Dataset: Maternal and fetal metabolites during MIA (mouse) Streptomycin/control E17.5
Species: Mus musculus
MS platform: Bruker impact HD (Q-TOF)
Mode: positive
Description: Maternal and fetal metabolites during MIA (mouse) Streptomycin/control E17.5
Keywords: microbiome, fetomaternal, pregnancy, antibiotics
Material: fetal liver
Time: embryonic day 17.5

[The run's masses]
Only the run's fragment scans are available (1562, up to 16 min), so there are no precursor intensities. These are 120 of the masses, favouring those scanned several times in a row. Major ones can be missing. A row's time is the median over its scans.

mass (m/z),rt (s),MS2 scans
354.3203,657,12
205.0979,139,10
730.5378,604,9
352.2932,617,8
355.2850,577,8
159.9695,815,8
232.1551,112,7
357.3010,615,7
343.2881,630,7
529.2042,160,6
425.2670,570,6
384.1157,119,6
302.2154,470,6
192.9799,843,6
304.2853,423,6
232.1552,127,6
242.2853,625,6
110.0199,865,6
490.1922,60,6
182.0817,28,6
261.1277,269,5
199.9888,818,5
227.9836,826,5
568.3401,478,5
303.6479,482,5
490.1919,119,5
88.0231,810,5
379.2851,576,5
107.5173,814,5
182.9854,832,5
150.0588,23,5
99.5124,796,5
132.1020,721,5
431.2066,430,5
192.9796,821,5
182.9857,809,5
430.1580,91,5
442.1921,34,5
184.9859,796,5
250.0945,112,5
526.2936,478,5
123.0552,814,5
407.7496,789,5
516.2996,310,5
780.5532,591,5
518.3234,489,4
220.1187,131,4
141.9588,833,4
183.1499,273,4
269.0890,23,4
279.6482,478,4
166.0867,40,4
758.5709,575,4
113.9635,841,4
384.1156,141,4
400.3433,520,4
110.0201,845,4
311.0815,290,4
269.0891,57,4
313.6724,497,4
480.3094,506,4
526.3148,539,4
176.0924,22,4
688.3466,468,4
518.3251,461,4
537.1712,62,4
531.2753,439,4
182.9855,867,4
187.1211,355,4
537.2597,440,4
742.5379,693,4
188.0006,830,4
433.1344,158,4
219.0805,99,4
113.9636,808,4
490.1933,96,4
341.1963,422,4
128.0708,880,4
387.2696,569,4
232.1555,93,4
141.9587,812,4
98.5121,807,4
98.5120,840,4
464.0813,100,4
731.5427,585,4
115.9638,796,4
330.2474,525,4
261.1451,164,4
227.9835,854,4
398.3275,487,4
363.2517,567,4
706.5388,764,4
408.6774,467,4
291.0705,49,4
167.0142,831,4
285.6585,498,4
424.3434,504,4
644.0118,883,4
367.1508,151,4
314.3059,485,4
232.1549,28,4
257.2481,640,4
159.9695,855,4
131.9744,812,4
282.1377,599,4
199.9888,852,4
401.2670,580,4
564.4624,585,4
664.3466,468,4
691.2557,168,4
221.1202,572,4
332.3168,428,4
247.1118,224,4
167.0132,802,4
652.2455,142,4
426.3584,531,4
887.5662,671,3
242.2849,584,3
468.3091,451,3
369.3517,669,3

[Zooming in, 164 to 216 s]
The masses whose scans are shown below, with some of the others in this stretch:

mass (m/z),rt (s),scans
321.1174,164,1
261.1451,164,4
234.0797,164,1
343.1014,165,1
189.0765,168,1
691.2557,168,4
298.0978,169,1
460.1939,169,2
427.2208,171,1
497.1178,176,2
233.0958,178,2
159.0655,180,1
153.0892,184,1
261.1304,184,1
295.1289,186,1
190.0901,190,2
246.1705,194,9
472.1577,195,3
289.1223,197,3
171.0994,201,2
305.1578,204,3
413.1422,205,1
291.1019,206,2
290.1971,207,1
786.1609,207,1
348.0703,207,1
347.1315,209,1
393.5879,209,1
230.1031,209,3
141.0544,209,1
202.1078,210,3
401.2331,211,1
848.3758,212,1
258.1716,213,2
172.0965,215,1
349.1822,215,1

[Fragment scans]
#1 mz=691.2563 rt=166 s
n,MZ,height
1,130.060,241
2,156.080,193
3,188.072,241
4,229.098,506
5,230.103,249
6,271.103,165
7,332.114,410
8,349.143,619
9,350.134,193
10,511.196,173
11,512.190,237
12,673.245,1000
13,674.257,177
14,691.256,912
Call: Precursor loses H2O to 673.245.

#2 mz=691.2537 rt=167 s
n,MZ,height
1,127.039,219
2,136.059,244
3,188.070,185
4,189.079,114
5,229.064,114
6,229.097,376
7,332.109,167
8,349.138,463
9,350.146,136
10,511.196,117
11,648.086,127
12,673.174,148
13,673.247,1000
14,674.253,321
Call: Ion C31H37F2N6O10+; neutral C31H36F2N6O10, RDBE 16; structure open.
Peak formulas, by exact mass:
  m/z 127.039 C6H7O3+
  m/z 229.097 C13H13N2O2+
  m/z 673.247 C31H35F2N6O9+

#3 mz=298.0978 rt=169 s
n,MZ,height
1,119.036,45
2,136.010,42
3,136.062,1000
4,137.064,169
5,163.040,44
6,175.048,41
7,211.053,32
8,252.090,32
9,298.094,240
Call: [M+H]+ of C11H15N5O3S; a weak lead is 5'-methylthioadenosine, CSCC1OC(n2cnc3c(N)ncnc32)C(O)C1O or something close to it. (p = 0.61).
Ranked candidates for C11H15N5O3S [M+H]+:
  5'-methylthioadenosine, CSCC1OC(n2cnc3c(N)ncnc32)C(O)C1O, p=0.35
  other, p=0.65
Peak formulas, by exact mass:
  m/z 119.036 C5H3N4+
  m/z 136.062 C5H6N5+
  m/z 298.094 C11H16N5O3S+ (precursor)

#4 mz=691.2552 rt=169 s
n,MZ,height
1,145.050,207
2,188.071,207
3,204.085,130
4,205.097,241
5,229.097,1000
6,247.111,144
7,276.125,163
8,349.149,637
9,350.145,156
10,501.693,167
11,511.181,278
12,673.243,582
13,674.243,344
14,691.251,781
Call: Not annotated.

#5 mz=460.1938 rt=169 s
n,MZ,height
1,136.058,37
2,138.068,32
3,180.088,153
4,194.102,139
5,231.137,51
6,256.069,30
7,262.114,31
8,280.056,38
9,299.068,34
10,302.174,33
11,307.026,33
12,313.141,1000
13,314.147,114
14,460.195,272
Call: Likely 5-methyltetrahydrofolic acid, CN1c2c(nc(N)[nH]c2=O)NCC1CNc1ccc(C(=O)NC(CCC(=O)O)C(=O)O)cc1 (C20H25N7O6, [M+H]+). (p = 0.89). Class: Pteridines and derivatives.
Ranked candidates for C20H25N7O6 [M+H]+:
  5-methyltetrahydrofolic acid, CN1c2c(nc(N)[nH]c2=O)NCC1CNc1ccc(C(=O)NC(CCC(=O)O)C(=O)O)cc1, p=0.89
  other, p=0.11
Peak formulas, by exact mass:
  m/z 194.102 C7H16NO5+
  m/z 314.147 C12H20N5O5+
  m/z 460.195 C20H26N7O6+ (precursor)

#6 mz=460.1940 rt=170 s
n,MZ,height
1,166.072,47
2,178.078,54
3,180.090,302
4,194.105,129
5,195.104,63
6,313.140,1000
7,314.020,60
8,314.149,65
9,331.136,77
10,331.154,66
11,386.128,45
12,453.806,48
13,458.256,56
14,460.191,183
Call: Tentatively 5-methyltetrahydrofolic acid, CN1c2c(nc(N)[nH]c2=O)NCC1CNc1ccc(C(=O)NC(CCC(=O)O)C(=O)O)cc1 (C20H25N7O6, [M+H]+). (p = 0.56). Class: Carboxylic acids and derivatives.
Ranked candidates for C20H25N7O6 [M+H]+:
  5-methyltetrahydrofolic acid, CN1c2c(nc(N)[nH]c2=O)NCC1CNc1ccc(C(=O)NC(CCC(=O)O)C(=O)O)cc1, p=0.56
  Nc1nc2c(c(=O)[nH]1)NC(CCNc1ccc(C(=O)NC(CCC(=O)O)C(=O)O)cc1)CN2, p=0.14
  other, p=0.30
Peak formulas, by exact mass:
  m/z 166.072 C5H12NO5+
  m/z 180.090 C9H12N2O2+•
  m/z 194.105 C8H12N5O+
  m/z 331.136 C11H19N6O6+
  m/z 460.191 C20H26N7O6+ (precursor)

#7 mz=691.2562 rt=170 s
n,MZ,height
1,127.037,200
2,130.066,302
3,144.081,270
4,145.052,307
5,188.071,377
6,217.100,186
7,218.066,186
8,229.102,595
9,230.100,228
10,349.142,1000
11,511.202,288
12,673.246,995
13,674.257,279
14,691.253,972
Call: Precursor loses H2O to 673.246. Fragments with one fitting formula: 144.081 C10H10N+, 130.066 C9H8N+. Commonly read as 130.066 (indole methylene), though other structures fit.

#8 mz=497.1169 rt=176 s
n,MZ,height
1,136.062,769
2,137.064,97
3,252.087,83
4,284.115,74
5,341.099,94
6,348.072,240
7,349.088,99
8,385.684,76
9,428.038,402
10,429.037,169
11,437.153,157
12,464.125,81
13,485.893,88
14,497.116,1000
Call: Tentative composition C18H22N6O9P+. This scan alone may not settle the call.

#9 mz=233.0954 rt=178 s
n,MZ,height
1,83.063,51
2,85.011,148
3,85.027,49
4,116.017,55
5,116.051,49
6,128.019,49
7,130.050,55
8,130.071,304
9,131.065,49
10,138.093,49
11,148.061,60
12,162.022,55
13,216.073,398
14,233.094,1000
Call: Fragments with one fitting formula: 130.050 C5H8NO3+.

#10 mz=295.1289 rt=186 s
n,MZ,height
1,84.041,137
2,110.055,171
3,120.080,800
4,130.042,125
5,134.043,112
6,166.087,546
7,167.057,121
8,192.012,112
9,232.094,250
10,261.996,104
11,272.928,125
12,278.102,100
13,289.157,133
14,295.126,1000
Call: Precursor loses NH3 to 278.102, C5H7NO3 to 166.087. Fragments with one fitting formula: 120.080 C8H10N+. Commonly read as 120.080 (phenylalanine immonium), though other structures fit.

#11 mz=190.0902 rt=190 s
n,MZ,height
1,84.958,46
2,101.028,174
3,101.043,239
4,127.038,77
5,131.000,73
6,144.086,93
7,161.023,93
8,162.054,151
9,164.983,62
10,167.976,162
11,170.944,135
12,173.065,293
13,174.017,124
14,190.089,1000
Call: Tentative composition C8H16NO2S+.

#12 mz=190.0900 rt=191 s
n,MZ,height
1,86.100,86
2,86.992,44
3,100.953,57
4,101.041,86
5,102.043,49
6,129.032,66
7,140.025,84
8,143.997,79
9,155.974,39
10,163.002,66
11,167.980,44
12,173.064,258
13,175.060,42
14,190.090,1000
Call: Tentative composition C8H16NO2S+.

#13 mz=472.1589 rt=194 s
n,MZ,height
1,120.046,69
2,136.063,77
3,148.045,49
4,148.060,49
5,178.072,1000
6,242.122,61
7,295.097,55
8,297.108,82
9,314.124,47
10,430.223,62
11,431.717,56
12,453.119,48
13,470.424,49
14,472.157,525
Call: Ion C20H22N7O7+, likely [M+H]+ of C20H21N7O7; structure open. (p = 0.85). Class: Carboxylic acids and derivatives.
Ranked candidates for C20H21N7O7 [M+H]+:
  10-Formyldihydrofolate, Nc1nc2c(c(=O)[nH]1)N=C(CN(C=O)c1ccc(C(=O)NC(CCC(=O)O)C(=O)O)cc1)CN2, p=0.46
  other, p=0.54
Peak formulas, by exact mass:
  m/z 136.063 C5H6N5+
  m/z 297.108 C13H17N2O6+
  m/z 472.157 C20H22N7O7+ (precursor)

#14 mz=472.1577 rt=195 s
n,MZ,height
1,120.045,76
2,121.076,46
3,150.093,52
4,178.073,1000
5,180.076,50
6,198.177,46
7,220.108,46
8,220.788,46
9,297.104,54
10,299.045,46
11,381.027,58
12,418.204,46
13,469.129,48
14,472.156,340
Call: Ion C20H22N7O7+, likely [M+H]+ of C20H21N7O7; structure open. (p = 0.72). Class: Carboxylic acids and derivatives.
Ranked candidates for C20H21N7O7 [M+H]+:
  10-Formyldihydrofolate, Nc1nc2c(c(=O)[nH]1)N=C(CN(C=O)c1ccc(C(=O)NC(CCC(=O)O)C(=O)O)cc1)CN2, p=0.46
  other, p=0.54
Peak formulas, by exact mass:
  m/z 120.045 C7H6NO+
  m/z 121.076 C7H9N2+
  m/z 178.073 C7H8N5O+
  m/z 220.108 C11H14N3O2+
  m/z 472.156 C20H22N7O7+ (precursor)

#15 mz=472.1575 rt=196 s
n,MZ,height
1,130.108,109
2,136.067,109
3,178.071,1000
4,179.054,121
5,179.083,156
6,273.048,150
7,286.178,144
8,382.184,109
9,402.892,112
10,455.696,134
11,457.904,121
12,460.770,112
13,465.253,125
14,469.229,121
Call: Tentative composition C20H22N7O7+. (p = 0.68). Class: Carboxylic acids and derivatives.
Ranked candidates for C20H21N7O7 [M+H]+:
  10-Formyldihydrofolate, Nc1nc2c(c(=O)[nH]1)N=C(CN(C=O)c1ccc(C(=O)NC(CCC(=O)O)C(=O)O)cc1)CN2, p=0.46
  Nc1nc2c(c(=O)[nH]1)N1C(=O)N(c3ccc(C(=O)NC(CCC(=O)O)C(=O)O)cc3)CC1CN2, p=0.03
  other, p=0.51
Peak formulas, by exact mass:
  m/z 178.071 C6H12NO5+
  m/z 179.083 C9H11N2O2+
  m/z 273.048 C8H9N4O7+

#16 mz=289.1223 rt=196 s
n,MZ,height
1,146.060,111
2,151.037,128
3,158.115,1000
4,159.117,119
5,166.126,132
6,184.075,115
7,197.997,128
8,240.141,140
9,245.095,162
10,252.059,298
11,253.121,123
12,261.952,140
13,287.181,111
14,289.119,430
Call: Unknown.

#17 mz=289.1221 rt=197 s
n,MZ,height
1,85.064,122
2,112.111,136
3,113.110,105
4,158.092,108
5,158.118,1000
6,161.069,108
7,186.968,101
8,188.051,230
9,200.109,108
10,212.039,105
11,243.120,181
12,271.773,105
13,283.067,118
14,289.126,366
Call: Tentative composition C12H21N2O4S+. (p = 0.53).
Ranked candidates for C12H20N2O4S [M+H]+:
  CCC1CCN(S(=O)(=O)C(C#N)CC)C(C(=O)O)C1, p=0.10
  other, p=0.90
Peak formulas, by exact mass:
  m/z 85.064 C5H9O+
  m/z 158.118 C8H16NO2+

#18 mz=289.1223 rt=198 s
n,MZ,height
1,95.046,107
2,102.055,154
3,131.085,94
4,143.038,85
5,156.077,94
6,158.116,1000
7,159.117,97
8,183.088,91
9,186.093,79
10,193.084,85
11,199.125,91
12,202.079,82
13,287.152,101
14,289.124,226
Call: Fragments with one fitting formula: 131.085 C10H11+, 102.055 C4H8NO2+.

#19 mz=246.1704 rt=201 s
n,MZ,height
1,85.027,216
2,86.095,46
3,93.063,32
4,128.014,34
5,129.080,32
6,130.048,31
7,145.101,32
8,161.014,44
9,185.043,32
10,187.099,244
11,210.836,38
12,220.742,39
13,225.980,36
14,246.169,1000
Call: Tentative composition C12H24NO4+.

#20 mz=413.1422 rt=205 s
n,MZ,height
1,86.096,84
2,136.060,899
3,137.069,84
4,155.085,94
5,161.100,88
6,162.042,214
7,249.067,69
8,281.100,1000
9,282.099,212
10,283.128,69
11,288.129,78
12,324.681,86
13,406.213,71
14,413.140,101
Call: Tentatively N6-Threonylcarbamoyladenosine, CC(O)C(NC(=O)Nc1ncnc2c1ncn2C1OC(CO)C(O)C1O)C(=O)O (C15H20N6O8, [M+H]+). (p = 0.51). Class: Purine nucleosides.
Ranked candidates for C15H20N6O8 [M+H]+:
  N6-Threonylcarbamoyladenosine, CC(O)C(NC(=O)Nc1ncnc2c1ncn2C1OC(CO)C(O)C1O)C(=O)O, p=0.51
  CC(O)C(NC(=O)Nc1ncnc2c1ncn2C1(CO)OCC(O)C1O)C(=O)O, p=0.08
  CC(O)C(NC(=O)Nc1ncnc2c1ncn2C1(O)COC(CO)C1O)C(=O)O, p=0.05
  other, p=0.36
Peak formulas, by exact mass:
  m/z 86.096 C5H12N+
  m/z 136.060 C4H10NO4+
  m/z 162.042 C6H4N5O+
  m/z 281.100 C10H13N6O4+
  m/z 413.140 C15H21N6O8+ (precursor)

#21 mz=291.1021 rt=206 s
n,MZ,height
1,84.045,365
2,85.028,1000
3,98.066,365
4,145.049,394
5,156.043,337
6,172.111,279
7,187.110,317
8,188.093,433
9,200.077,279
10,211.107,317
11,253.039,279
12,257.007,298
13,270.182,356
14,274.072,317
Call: Fragments with one fitting formula: 85.028 C4H5O2+, 84.045 C4H6NO+. Commonly read as 84.045 (glutamate or glutamine fragment), though other structures fit.

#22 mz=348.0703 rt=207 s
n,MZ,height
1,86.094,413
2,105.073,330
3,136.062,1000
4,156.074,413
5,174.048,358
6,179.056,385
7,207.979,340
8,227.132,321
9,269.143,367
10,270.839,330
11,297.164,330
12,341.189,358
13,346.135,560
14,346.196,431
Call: Fragments with one fitting formula: 136.062 C5H6N5+. Commonly read as 136.062 (protonated adenine), though other structures fit.

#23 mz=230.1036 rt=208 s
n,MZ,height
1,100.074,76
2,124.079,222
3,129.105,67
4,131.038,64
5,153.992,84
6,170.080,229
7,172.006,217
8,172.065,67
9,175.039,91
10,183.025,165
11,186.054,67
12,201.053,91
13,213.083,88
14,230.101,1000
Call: Tentative composition C10H16NO5+. This scan alone may not settle the call.

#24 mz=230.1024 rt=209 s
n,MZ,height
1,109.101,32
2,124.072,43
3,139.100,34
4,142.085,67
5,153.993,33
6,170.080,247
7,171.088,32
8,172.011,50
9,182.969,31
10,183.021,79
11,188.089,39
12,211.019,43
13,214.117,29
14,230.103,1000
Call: Tentative composition C10H16NO5+. The call may need more than this one scan.

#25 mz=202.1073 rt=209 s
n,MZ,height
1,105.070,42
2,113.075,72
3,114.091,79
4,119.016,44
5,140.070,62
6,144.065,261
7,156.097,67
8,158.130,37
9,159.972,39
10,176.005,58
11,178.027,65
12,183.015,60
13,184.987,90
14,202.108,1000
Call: The ion is C9H16NO4+.

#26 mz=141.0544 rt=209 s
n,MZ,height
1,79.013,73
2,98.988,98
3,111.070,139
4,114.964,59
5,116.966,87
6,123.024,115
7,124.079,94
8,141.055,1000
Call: Tentative composition C7H9O3+. This scan alone may not settle the call.

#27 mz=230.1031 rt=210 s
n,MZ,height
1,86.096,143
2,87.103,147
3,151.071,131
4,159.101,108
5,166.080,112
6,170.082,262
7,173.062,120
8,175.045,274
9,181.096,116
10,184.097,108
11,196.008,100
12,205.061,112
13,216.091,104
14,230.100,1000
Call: Precursor loses CH2O2 to 184.097, C2H4O2 to 170.082. Fragments with one fitting formula: 170.082 C8H12NO3+, 86.096 C5H12N+. Commonly read as 86.096 (leucine or isoleucine immonium), though other structures fit.

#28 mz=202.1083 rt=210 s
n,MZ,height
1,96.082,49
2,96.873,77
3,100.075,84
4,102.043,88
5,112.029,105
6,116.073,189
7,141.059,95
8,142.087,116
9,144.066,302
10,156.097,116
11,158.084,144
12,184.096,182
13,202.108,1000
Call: The ion is C9H16NO4+. This scan alone may not settle the call.

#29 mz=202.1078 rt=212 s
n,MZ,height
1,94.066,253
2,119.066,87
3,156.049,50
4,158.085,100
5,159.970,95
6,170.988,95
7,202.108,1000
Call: The ion is C9H16NO4+. This scan alone may not settle the call.

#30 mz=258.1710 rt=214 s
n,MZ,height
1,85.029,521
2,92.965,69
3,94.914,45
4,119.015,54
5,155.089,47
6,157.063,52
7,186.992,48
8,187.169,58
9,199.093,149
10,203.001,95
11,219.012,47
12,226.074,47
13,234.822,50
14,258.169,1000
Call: Tentative composition C13H24NO4+. (p = 0.69).
Peak formulas, by exact mass:
  m/z 85.029 C4H5O2+
  m/z 187.169 C11H23O2+
  m/z 258.169 C13H24NO4+ (precursor)

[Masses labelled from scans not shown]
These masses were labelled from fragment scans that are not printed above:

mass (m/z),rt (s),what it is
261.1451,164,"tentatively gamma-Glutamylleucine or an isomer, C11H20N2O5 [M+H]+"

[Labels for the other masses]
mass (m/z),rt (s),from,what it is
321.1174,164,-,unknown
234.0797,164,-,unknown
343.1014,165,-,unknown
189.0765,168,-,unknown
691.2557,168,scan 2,C31H37F2N6O10+
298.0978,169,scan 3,"tentatively 5'-methylthioadenosine or an isomer, C11H15N5O3S [M+H]+"
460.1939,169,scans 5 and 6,"likely 5-methyltetrahydrofolic acid, C20H25N7O6 [M+H]+"
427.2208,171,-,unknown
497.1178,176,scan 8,tentatively C18H22N6O9P+
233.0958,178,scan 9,unknown
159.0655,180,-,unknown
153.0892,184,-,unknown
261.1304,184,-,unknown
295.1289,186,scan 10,unknown
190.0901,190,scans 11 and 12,tentatively C8H16NO2S+
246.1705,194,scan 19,tentatively C12H24NO4+
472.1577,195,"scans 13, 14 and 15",probably C20H21N7O7 [M+H]+
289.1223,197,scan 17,tentatively C12H21N2O4S+
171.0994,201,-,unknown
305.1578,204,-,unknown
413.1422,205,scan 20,"tentatively N6-Threonylcarbamoyladenosine, C15H20N6O8 [M+H]+"
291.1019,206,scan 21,unknown
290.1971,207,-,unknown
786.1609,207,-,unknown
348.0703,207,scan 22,unknown
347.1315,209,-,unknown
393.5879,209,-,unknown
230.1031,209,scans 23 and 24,tentatively C10H16NO5+
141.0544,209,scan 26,tentatively C7H9O3+
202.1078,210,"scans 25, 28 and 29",probably C9H16NO4+
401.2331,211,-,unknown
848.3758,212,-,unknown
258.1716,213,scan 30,tentatively C13H24NO4+
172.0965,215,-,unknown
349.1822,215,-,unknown